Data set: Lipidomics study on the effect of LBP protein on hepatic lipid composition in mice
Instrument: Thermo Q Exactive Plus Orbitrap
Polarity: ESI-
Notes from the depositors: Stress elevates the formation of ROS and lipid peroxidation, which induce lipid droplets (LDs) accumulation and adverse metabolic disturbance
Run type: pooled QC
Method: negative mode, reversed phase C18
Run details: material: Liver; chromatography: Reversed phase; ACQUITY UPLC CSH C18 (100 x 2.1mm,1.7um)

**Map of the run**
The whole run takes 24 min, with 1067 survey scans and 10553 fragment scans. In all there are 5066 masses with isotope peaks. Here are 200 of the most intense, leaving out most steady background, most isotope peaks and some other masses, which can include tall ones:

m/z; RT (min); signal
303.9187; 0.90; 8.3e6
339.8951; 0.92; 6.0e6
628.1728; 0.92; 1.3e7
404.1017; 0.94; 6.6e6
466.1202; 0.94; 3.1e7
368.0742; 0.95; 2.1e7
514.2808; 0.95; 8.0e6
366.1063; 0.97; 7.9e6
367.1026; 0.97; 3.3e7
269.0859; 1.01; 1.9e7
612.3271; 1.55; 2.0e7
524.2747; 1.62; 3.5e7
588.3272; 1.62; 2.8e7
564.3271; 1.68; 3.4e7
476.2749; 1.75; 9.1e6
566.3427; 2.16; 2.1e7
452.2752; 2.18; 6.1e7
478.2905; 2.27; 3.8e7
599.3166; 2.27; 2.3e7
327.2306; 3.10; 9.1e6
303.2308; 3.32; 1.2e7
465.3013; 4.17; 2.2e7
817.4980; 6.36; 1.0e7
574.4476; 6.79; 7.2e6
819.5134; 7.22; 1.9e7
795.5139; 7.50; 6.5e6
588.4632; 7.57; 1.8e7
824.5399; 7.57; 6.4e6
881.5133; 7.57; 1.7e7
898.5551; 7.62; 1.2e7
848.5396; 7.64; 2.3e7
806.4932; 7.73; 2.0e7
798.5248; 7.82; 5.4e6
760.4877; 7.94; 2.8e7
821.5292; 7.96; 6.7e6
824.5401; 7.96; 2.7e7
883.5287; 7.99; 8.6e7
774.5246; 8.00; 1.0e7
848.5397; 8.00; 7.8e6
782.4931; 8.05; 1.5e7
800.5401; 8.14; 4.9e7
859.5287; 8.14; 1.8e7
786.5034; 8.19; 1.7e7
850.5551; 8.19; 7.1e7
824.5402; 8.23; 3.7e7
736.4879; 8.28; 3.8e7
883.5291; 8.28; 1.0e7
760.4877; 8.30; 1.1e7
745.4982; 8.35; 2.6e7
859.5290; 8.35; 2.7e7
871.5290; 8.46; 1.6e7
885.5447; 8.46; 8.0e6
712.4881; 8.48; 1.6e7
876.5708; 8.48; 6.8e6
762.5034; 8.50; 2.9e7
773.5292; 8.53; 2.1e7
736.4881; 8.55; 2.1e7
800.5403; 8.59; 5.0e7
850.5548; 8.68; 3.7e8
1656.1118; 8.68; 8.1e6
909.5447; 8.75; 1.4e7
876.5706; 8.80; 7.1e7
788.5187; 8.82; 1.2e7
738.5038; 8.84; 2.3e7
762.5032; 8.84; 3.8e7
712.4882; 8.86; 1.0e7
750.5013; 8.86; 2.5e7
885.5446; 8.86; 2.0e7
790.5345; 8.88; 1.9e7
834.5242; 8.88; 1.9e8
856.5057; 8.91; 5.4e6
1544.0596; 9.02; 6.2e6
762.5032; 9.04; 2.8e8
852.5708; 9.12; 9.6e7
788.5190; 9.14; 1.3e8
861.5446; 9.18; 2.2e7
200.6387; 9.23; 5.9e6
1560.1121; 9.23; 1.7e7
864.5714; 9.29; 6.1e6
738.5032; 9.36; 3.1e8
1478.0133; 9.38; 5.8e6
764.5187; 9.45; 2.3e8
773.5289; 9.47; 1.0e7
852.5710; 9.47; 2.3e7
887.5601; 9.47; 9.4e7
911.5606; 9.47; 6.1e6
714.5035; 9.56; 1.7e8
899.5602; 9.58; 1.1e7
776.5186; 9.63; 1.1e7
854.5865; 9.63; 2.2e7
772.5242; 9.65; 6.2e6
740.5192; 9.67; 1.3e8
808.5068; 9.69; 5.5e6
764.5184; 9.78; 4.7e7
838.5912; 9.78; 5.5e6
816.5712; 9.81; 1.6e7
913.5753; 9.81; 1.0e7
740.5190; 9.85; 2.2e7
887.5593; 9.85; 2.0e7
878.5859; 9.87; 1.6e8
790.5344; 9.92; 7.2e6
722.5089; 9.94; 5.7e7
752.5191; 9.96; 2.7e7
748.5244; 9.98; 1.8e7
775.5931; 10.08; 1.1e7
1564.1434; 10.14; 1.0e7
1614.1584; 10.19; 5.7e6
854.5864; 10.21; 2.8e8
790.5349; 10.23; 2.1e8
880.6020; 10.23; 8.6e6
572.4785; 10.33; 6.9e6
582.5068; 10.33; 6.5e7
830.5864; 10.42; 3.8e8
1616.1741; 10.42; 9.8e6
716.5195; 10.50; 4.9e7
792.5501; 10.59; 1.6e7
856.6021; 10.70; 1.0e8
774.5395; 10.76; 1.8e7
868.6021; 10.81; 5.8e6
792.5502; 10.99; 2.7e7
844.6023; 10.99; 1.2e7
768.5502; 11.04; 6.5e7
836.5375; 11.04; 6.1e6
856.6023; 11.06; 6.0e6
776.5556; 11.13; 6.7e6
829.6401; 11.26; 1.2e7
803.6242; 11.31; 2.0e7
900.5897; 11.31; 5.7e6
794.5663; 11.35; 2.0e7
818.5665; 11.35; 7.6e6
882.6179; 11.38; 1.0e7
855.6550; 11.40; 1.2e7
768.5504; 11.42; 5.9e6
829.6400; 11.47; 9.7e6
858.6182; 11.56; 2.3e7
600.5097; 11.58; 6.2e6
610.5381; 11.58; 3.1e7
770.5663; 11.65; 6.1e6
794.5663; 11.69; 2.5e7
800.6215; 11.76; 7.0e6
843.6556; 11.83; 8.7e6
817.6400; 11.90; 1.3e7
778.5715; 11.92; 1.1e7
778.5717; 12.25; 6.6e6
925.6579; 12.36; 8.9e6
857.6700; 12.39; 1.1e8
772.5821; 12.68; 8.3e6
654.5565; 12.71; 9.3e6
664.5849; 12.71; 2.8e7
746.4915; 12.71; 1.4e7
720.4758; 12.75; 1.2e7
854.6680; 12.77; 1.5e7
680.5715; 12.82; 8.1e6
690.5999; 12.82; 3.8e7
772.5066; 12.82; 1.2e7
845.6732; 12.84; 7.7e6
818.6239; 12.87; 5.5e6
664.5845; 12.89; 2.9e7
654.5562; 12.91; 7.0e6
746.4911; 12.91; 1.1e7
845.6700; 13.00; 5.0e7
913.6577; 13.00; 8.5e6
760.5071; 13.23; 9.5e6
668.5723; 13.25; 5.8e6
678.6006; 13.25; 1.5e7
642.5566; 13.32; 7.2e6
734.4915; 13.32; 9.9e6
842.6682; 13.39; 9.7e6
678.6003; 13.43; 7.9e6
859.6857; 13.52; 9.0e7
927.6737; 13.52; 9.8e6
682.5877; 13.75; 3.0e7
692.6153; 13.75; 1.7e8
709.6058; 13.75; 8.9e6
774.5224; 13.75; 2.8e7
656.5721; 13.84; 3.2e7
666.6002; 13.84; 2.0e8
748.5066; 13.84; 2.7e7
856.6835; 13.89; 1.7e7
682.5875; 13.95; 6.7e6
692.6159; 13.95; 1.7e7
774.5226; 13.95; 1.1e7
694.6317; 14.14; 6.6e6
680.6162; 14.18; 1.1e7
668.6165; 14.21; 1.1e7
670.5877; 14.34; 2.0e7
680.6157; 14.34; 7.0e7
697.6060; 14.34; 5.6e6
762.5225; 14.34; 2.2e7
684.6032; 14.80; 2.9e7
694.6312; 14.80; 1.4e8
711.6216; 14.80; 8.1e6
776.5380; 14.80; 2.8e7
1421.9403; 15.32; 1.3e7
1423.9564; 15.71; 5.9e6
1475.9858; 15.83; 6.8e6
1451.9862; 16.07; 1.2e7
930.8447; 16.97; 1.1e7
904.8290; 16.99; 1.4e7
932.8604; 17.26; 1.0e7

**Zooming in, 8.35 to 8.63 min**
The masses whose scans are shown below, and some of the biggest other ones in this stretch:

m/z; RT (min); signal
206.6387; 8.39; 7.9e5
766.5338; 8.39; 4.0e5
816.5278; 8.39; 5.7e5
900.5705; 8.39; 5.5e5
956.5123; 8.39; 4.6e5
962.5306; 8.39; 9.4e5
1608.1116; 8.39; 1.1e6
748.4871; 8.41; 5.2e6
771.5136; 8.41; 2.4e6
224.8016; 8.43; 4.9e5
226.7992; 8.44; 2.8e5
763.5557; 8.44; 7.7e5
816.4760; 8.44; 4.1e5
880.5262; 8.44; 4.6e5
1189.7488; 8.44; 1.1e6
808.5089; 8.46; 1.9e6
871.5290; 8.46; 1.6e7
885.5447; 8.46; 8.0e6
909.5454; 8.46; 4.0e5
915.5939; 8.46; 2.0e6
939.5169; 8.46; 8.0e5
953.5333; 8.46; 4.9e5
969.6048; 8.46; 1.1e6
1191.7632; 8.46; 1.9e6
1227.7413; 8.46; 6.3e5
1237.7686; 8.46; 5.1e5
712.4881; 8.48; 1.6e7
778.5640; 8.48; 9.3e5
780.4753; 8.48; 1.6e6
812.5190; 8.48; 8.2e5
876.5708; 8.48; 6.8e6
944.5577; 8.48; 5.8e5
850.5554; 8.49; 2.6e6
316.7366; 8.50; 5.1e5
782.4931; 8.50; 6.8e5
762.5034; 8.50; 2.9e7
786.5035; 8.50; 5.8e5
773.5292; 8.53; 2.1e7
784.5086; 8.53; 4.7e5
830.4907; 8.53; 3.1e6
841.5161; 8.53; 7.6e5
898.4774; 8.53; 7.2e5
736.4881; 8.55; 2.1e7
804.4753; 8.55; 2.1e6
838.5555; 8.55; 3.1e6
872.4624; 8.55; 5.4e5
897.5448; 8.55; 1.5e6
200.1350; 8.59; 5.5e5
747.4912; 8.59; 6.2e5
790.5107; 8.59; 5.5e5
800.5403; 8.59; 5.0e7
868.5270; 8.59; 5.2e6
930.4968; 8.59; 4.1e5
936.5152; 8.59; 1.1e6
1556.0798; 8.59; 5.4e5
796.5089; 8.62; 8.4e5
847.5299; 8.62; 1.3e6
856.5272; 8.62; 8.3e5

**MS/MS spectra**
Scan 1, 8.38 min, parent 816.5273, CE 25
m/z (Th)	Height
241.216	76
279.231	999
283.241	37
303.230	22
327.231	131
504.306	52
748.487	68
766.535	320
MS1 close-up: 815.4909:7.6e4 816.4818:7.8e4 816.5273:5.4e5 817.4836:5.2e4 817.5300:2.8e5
A weak lead: PC 36:4, C44H80NO8P, [M+Cl]-.
Annotated peaks: 241.216 C15H29O2-; 279.231 C18H31O2-; 327.231 C22H31O2-

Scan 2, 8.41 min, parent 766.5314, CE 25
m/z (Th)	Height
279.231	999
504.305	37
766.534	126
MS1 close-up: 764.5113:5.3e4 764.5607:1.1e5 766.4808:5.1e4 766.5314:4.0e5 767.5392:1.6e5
C43H77NO8P-; most likely C43H78NO8P as [M-H]-. No structure assigned. Class: Glycerophospholipids.
Chance of each structure: CCCCCC=CCC=CCCCCCCCC(=O)OCC(COP(=O)(O)OCCN(C)C)OC(=O)CCCCCCCC=CCC=CCCCCC as [M-H]- 20%; CCCCCC=CCC=CCCCCCCCC(=O)OCC(OC(=O)CCCCCCCC=CCC=CCCCCC)OP(=O)(O)OCC[N+](C)(C)C as [M-H]- 4%; not listed 76%
Annotated peaks: 279.231 C18H31O2-; 766.534 precursor

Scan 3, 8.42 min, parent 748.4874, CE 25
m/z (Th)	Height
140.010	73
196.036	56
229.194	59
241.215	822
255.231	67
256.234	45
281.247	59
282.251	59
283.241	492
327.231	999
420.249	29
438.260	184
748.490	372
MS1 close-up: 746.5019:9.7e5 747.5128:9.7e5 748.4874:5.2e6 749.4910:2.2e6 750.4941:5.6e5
The fragments point to phosphatidylethanolamine: PE 15:0_22:6, C42H72NO8P, [M-H]-.
Annotated peaks: 140.010 C2H7NO4P-; 196.036 C5H11NO5P-; 229.194 C17H25-; 241.215 C15H29O2-; 255.231 C16H31O2-; 281.247 C18H33O2-; 283.241 C21H31-; 327.231 C22H31O2-; 438.260 C20H41NO7P-; 748.490 precursor

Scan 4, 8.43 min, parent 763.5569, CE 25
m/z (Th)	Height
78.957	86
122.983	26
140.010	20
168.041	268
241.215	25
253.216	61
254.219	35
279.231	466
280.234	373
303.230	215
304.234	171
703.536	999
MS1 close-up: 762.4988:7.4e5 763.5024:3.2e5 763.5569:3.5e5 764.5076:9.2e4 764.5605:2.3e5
A weak lead: SM 34:1;O3, C39H79N2O7P, [M+HCOO]-.
Annotated peaks: 78.957 O3P-; 168.041 C4H11NO4P-; 253.216 C16H29O2-; 279.231 C18H31O2-; 303.230 C20H31O2-; 703.536 C38H76N2O7P- loss of C2H4O2

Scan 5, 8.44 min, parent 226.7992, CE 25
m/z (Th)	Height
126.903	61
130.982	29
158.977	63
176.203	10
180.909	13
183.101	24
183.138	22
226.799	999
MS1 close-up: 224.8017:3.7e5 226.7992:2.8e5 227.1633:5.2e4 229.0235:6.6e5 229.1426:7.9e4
Likely inorganic or metal-containing ion.

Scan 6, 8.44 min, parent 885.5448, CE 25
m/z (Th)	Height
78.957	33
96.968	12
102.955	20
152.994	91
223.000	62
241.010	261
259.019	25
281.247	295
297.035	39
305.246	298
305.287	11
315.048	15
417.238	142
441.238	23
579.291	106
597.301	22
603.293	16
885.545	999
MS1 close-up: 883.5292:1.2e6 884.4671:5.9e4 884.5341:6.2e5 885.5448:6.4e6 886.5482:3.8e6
The fragments point to phosphatidylinositol: PI 18:1_20:3, C47H83O13P, [M-H]-.
Annotated peaks: 152.994 C3H6O5P-; 223.000 C6H8O7P-; 241.010 C6H10O8P-; 281.247 C18H33O2-; 297.035 C9H14O9P-; 305.246 C20H33O2-; 315.048 C16H11O7-; 417.238 C21H38O6P-; 441.238 C23H38O6P-; 579.291 C27H48O11P-; 597.301 C27H50O12P-; 885.545 precursor

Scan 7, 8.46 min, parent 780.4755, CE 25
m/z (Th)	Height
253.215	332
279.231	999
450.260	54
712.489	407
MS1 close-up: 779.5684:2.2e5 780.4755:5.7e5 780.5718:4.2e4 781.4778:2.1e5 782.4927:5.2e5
Lipid PE 34:3 (C39H72NO8P, [M-H+HCOONa]-); chains and positions are not fixed. This ion alone may not settle the call.
Annotated peaks: 253.215 C16H29O2-; 279.231 C18H31O2-; 450.260 C21H41NO7P-; 712.489 C39H71NO8P- loss of CHNaO2

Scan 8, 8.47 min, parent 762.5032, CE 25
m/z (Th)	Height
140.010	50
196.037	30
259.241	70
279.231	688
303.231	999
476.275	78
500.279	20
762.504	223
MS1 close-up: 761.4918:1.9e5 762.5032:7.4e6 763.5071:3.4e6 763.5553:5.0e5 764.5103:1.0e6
PE 18:2_20:4, C43H74NO8P, [M-H]-; phosphatidylethanolamine by its class-specific fragments.
Annotated peaks: 140.010 C2H7NO4P-; 259.241 C19H31-; 279.231 C18H31O2-; 303.231 C20H31O2-; 476.275 C23H43NO7P-; 762.504 precursor

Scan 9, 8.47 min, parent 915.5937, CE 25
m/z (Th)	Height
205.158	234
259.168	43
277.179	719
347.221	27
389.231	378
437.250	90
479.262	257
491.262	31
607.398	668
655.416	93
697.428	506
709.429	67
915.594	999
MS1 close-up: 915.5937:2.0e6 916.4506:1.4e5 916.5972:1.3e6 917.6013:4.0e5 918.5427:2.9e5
Tentatively CC(C)(C)c1cc(CCC(=O)OCC(CO)(COC(=O)CCc2cc(C(C)(C)C)c(O)c(C(C)(C)C)c2)COC(=O)CCc2cc(C(C)(C)C)c(O)c(C(C)(C)C)c2)cc(C(C)(C)C)c1O or a related isomer (C56H84O10, [M-H]-). Class: Benzene and substituted derivatives.
Chance of each structure for C56H84O10 [M-H]-: CC(C)(C)c1cc(CCC(=O)OCC(CO)(COC(=O)CCc2cc(C(C)(C)C)c(O)c(C(C)(C)C)c2)COC(=O)CCc2cc(C(C)(C)C)c(O)c(C(C)(C)C)c2)cc(C(C)(C)C)c1O 37%; not listed 63%
Annotated peaks: 205.158 C14H21O-; 259.168 C17H23O2-; 277.179 C17H25O3-; 389.231 C23H33O5-; 437.250 C24H37O7-; 479.262 C26H39O8-; 491.262 C27H39O8-; 607.398 C38H55O6-; 655.416 C39H59O8-; 697.428 C41H61O9-; 709.429 C42H61O9-; 915.594 precursor

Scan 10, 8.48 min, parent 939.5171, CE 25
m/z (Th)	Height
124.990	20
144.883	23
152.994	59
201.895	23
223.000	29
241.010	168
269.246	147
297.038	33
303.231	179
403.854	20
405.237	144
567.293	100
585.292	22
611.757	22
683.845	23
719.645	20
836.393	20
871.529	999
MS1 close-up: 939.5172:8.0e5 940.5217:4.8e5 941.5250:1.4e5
A weak lead: PI 37:4, C46H81O13P, [M-H+HCOONa]-. This ion alone may not settle the call.
Annotated peaks: 269.246 C17H33O2-; 303.231 C20H31O2-; 871.529 C46H80O13P- loss of CHNaO2

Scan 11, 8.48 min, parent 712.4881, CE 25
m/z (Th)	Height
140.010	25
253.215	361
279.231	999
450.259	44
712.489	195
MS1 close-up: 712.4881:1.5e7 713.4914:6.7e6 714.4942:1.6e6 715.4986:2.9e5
Appears at about the same time as scan 7, and the two masses fit one molecule, C39H72NO8P, as [M-H+HCOONa]- there and [M-H]- here. [M-H]- of PE 16:1_18:2, C39H72NO8P (rule-based lipid annotation). Double-bond positions are not determined.
Annotated peaks: 253.215 C16H29O2-; 279.231 C18H31O2-; 450.259 C21H41NO7P-; 712.489 precursor

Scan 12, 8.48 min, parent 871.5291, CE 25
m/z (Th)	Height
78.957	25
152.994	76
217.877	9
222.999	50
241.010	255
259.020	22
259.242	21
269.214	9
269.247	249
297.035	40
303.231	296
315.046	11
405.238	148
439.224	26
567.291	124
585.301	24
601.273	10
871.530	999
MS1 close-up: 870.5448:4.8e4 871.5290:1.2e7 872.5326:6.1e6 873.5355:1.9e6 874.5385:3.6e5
Elutes with scan 10, and together they fit one molecule, C46H81O13P, as [M-H+HCOONa]- there and [M-H]- here. PI 17:0_20:4, C46H81O13P, [M-H]-; phosphatidylinositol by its class-specific fragments.
Annotated peaks: 152.994 C3H6O5P-; 222.999 C6H8O7P-; 241.010 C6H10O8P-; 259.020 C6H12O9P-; 259.242 C19H31-; 269.247 C17H33O2-; 297.035 C9H14O9P-; 303.231 C20H31O2-; 405.238 C20H38O6P-; 439.224 C30H31O3-; 567.291 C26H48O11P-; 585.301 C26H50O12P-; 871.530 precursor

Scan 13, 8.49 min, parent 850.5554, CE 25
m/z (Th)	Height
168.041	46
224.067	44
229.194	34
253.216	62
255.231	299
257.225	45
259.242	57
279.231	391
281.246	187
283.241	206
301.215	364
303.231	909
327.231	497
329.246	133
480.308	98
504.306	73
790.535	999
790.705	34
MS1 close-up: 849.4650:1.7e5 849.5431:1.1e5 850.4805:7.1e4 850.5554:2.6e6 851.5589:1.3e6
Level 3: PC 38:6 | C46H80NO8P | [M+HCOO]-. Sum composition; the individual chains are not resolved.
Annotated peaks: 168.041 C4H11NO4P-; 224.067 C7H15NO5P-; 253.216 C16H29O2-; 255.231 C16H31O2-; 257.225 C19H29-; 259.242 C19H31-; 279.231 C18H31O2-; 281.246 C18H33O2-; 283.241 C21H31-; 301.215 C20H29O2-; 303.231 C20H31O2-; 327.231 C22H31O2-; 329.246 C22H33O2-; 480.308 C30H42NO4-; 504.306 C25H47NO7P-; 790.535 C45H77NO8P- loss of C2H4O2

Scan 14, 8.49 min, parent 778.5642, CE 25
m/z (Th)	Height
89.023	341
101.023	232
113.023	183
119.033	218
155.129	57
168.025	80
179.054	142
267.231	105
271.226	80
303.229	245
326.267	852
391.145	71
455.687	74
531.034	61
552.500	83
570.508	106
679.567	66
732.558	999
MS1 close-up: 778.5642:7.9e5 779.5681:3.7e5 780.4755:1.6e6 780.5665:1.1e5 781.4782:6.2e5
The ion is C41H80NO12-.
Annotated peaks: 89.023 C3H5O3-; 113.023 C5H5O3-; 179.054 C6H11O6-; 267.231 C17H31O2-; 271.226 C16H31O3-; 326.267 C19H36NO3-; 570.508 C34H68NO5-; 679.567 C38H79O9- loss of C3HNO3; 732.558 C40H78NO10- loss of CH2O2

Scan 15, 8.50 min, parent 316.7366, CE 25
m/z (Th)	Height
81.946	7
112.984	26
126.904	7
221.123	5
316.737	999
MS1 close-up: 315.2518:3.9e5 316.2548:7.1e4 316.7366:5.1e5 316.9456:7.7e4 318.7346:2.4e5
Likely inorganic or metal-containing ion.

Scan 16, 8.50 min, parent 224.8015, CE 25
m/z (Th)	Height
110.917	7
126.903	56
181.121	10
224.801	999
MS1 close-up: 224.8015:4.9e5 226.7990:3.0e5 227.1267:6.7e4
Likely inorganic or metal-containing ion.

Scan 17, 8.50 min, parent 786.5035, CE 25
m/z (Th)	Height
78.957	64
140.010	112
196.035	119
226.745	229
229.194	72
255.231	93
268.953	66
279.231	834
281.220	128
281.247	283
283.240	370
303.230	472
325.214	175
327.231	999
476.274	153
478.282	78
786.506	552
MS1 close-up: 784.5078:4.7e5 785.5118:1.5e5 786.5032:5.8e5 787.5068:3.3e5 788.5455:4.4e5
Lipid: PE 40:8 (C45H74NO8P, [M-H]-).
Annotated peaks: 140.010 C2H7NO4P-; 196.035 C9H8O5-•; 229.194 C17H25-; 255.231 C16H31O2-; 279.231 C18H31O2-; 281.247 C18H33O2-; 283.240 C21H31-; 325.214 C22H29O2-; 327.231 C22H31O2-; 476.274 C23H43NO7P-; 786.506 precursor

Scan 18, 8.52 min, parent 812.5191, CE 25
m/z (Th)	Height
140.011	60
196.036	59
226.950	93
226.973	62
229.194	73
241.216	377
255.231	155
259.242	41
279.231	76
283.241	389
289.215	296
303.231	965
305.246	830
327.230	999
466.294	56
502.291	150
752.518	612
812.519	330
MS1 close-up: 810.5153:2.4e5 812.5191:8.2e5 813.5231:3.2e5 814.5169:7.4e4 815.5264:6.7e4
Lipid: PE 20:3_22:6 (C47H76NO8P, [M-H]-).
Annotated peaks: 140.011 C2H7NO4P-; 196.036 C5H11NO5P-; 229.194 C17H25-; 241.216 C15H29O2-; 255.231 C16H31O2-; 259.242 C19H31-; 279.231 C18H31O2-; 283.241 C21H31-; 289.215 C19H29O2-; 303.231 C20H31O2-; 305.246 C20H33O2-; 327.230 C22H31O2-; 466.294 C29H40NO4-; 812.519 precursor

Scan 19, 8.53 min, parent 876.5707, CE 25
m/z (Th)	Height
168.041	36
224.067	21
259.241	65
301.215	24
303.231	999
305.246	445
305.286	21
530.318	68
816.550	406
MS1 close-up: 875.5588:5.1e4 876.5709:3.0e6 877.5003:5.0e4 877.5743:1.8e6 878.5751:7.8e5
[M+HCOO]- of PC 20:3_20:4, C48H82NO8P (rule-based lipid annotation). Chain lengths come from the fragments; sn-positions and double-bond positions are open.
Annotated peaks: 259.241 C19H31-; 303.231 C20H31O2-; 305.246 C20H33O2-; 816.550 C47H79NO8P- loss of C2H4O2

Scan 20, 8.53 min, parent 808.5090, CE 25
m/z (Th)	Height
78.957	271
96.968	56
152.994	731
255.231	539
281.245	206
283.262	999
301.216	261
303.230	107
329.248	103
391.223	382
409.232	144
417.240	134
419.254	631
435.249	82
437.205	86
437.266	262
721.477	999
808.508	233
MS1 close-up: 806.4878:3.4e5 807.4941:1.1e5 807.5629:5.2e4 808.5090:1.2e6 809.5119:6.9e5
PS 38:5, C44H76NO10P, [M-H]-; phosphatidylserine by its class-specific fragments. Only the total of carbons and double bonds is known.
Annotated peaks: 96.968 H2O4P-; 152.994 C3H6O5P-; 255.231 C16H31O2-; 283.262 C18H35O2-; 301.216 C20H29O2-; 303.230 C20H31O2-; 391.223 C19H36O6P-; 409.232 C19H38O7P-; 417.240 C28H33O3-; 419.254 C21H40O6P-; 435.249 C21H40O7P-; 437.266 C28H37O4-; 721.477 C41H70O8P- loss of C3H5NO2; 808.508 precursor

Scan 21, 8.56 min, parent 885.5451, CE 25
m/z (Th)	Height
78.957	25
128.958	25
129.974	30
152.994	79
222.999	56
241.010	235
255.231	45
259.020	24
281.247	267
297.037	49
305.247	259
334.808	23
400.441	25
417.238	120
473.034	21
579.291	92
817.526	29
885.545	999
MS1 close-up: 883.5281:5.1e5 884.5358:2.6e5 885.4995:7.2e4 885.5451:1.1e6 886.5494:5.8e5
PI 18:1_20:3, C47H83O13P, [M-H]-; phosphatidylinositol by its class-specific fragments.
Annotated peaks: 152.994 C3H6O5P-; 222.999 C6H8O7P-; 241.010 C6H10O8P-; 255.231 C16H31O2-; 259.020 C6H12O9P-; 281.247 C18H33O2-; 305.247 C20H33O2-; 417.238 C21H38O6P-; 579.291 C27H48O11P-; 885.545 precursor

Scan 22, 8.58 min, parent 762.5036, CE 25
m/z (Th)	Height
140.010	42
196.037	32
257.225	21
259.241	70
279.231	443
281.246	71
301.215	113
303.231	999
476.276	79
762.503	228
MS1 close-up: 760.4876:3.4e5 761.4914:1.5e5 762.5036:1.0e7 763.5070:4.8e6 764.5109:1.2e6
phosphatidylethanolamine; PE 18:2_20:4; C43H74NO8P; [M-H]-.
Annotated peaks: 140.010 C2H7NO4P-; 259.241 C19H31-; 279.231 C18H31O2-; 281.246 C18H33O2-; 301.215 C20H29O2-; 303.231 C20H31O2-; 476.276 C23H43NO7P-; 762.503 precursor

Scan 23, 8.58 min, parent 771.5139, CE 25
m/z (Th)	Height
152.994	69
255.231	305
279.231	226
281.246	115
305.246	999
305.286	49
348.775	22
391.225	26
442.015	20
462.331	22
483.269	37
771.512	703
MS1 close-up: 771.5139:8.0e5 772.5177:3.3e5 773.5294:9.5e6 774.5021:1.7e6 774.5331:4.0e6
Fragments are those of a phosphatidylglycerol (or its isomer BMP). Mass fits PG 36:3, C42H77O10P, as [M-H]-.
Annotated peaks: 152.994 C3H6O5P-; 255.231 C16H31O2-; 279.231 C18H31O2-; 281.246 C18H33O2-; 305.246 C20H33O2-; 771.512 precursor

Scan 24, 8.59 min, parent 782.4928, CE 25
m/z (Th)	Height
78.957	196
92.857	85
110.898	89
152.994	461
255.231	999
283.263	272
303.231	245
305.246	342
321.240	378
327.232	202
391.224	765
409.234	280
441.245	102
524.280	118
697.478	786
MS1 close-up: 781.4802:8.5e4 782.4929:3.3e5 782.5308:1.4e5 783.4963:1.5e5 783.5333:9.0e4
The ion is C42H73NO10P-. Class: Glycerophospholipids.
Annotated peaks: 255.231 C16H31O2-; 283.263 C18H35O2-; 303.231 C20H31O2-; 305.246 C20H33O2-; 321.240 C20H33O3-; 391.224 C26H31O3-; 697.478 C39H70O8P- loss of C3H3NO2

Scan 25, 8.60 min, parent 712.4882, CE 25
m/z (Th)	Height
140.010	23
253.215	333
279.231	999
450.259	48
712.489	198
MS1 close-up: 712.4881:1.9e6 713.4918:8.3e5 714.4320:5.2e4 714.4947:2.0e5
Appears at about the same time as scan 7, and the two masses fit one molecule, C39H72NO8P, as [M-H+HCOONa]- there and [M-H]- here. [M-H]- of PE 16:1_18:2, C39H72NO8P (rule-based lipid annotation). Double-bond positions are not determined.
Annotated peaks: 253.215 C16H29O2-; 279.231 C18H31O2-; 450.259 C21H41NO7P-; 712.489 precursor

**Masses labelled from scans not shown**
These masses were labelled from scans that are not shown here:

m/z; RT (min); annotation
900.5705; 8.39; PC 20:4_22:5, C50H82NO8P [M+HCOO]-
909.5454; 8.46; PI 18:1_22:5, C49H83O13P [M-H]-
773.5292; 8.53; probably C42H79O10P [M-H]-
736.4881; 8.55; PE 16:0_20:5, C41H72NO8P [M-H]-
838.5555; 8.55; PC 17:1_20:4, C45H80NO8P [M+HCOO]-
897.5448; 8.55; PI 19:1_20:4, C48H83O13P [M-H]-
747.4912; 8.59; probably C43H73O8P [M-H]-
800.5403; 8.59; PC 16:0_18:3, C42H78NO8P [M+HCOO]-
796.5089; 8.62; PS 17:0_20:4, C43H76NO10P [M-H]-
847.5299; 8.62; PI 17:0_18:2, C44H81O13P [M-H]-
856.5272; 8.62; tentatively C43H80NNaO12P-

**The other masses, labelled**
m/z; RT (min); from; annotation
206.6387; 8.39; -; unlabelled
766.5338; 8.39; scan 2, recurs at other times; probably C43H78NO8P [M-H]- (perhaps background, or a peak's tail)
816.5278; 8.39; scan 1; tentatively PC 36:4, C44H80NO8P [M+Cl]-
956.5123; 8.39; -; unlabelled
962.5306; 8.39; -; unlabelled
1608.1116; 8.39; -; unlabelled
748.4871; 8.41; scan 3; PE 15:0_22:6, C42H72NO8P [M-H]-
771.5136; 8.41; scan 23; PG 36:3 or its isomer BMP, C42H77O10P [M-H]-
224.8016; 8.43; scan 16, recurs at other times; probably an inorganic or metal-containing ion (perhaps background, or a peak's tail)
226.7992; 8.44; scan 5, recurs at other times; probably an inorganic or metal-containing ion (perhaps background, or a peak's tail)
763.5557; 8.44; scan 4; tentatively SM 34:1;O3, C39H79N2O7P [M+HCOO]-
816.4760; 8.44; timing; probably [M-H+HCOONa]- of the molecule that gives 748.4871 (PE 15:0_22:6)
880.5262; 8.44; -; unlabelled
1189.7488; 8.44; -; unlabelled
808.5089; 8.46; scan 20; PS 38:5, C44H76NO10P [M-H]-
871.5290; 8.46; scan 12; PI 17:0_20:4, C46H81O13P [M-H]-
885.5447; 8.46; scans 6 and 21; PI 18:1_20:3, C47H83O13P [M-H]-
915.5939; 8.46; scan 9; tentatively CC(C)(C)c1cc(CCC(=O)OCC(CO)(COC(=O)CCc2cc(C(C)(C)C)c(O)c(C(C)(C)C)c2)COC(=O)CCc2cc(C(C)(C)C)c(O)c(C(C)(C)C)c2)cc(C(C)(C)C)c1O or an isomer, C56H84O10 [M-H]-, usually a lab contaminant
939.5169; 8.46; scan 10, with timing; probably [M-H+HCOONa]- of the molecule that gives 871.5290 (PI 17:0_20:4)
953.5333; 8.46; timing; probably [M-H+CH3COONa]- of the molecule that gives 871.5290 (PI 17:0_20:4)
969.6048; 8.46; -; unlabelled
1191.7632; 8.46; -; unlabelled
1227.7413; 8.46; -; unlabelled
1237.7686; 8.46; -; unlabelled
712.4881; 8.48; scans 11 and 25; PE 16:1_18:2, C39H72NO8P [M-H]-
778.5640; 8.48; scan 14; C41H80NO12-
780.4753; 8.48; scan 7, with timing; probably [M-H+HCOONa]- of the molecule that gives 712.4881 (PE 16:1_18:2)
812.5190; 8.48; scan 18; PE 20:3_22:6, C47H76NO8P [M-H]-
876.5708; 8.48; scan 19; PC 20:3_20:4, C48H82NO8P [M+HCOO]-
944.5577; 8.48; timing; probably [M+HCOO+HCOONa]- of the molecule that gives 876.5708 (PC 20:3_20:4)
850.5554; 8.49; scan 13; PC 38:6, C46H80NO8P [M+HCOO]-
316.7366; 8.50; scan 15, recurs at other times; probably an inorganic or metal-containing ion (perhaps background, or a peak's tail)
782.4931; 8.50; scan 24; C42H73NO10P-
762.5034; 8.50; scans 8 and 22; PE 18:2_20:4, C43H74NO8P [M-H]-
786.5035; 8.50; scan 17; PE 40:8, C45H74NO8P [M-H]-
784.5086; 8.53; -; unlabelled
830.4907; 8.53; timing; probably [M-H+HCOONa]- of the molecule that gives 762.5034 (PE 18:2_20:4)
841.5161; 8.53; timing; probably [M-H+HCOONa]- of the molecule that gives 773.5292 (C42H79O10P)
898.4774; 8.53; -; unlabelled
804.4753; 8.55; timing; probably [M-H+HCOONa]- of the molecule that gives 736.4881 (PE 16:0_20:5)
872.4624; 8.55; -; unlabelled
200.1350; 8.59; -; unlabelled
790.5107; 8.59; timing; probably [M+Cl]- of the molecule that gives 800.5403 (PC 16:0_18:3)
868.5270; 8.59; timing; probably [M+HCOO+HCOONa]- of the molecule that gives 800.5403 (PC 16:0_18:3)
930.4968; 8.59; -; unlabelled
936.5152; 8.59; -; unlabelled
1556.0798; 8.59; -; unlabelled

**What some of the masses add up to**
- At 8.41 min, 2 masses probably come from one molecule, PE 15:0_22:6 (C42H72NO8P): 748.4871 [M-H]- and 816.4760 [M-H+HCOONa]-.
- At 8.46 min, 3 masses probably come from one molecule, PI 17:0_20:4 (C46H81O13P): 871.5290 [M-H]-, 939.5169 [M-H+HCOONa]- and 953.5333 [M-H+CH3COONa]-.
- At 8.48 min, 2 masses probably come from one molecule, PE 16:1_18:2 (C39H72NO8P): 712.4881 [M-H]- and 780.4753 [M-H+HCOONa]-.
- At 8.48 min, 2 masses probably come from one molecule, PC 20:3_20:4 (C48H82NO8P): 876.5708 [M+HCOO]- and 944.5577 [M+HCOO+HCOONa]-.
- At 8.50 min, 2 masses probably come from one molecule, PE 18:2_20:4 (C43H74NO8P): 762.5034 [M-H]- and 830.4907 [M-H+HCOONa]-.
- At 8.53 min, 2 masses probably come from one molecule, C42H79O10P: 773.5292 [M-H]- and 841.5161 [M-H+HCOONa]-.
- At 8.55 min, 2 masses probably come from one molecule, PE 16:0_20:5 (C41H72NO8P): 736.4881 [M-H]- and 804.4753 [M-H+HCOONa]-.
- At 8.59 min, 3 masses probably come from one molecule, PC 16:0_18:3 (C42H78NO8P): 800.5403 [M+HCOO]-, 790.5107 [M+Cl]- and 868.5270 [M+HCOO+HCOONa]-.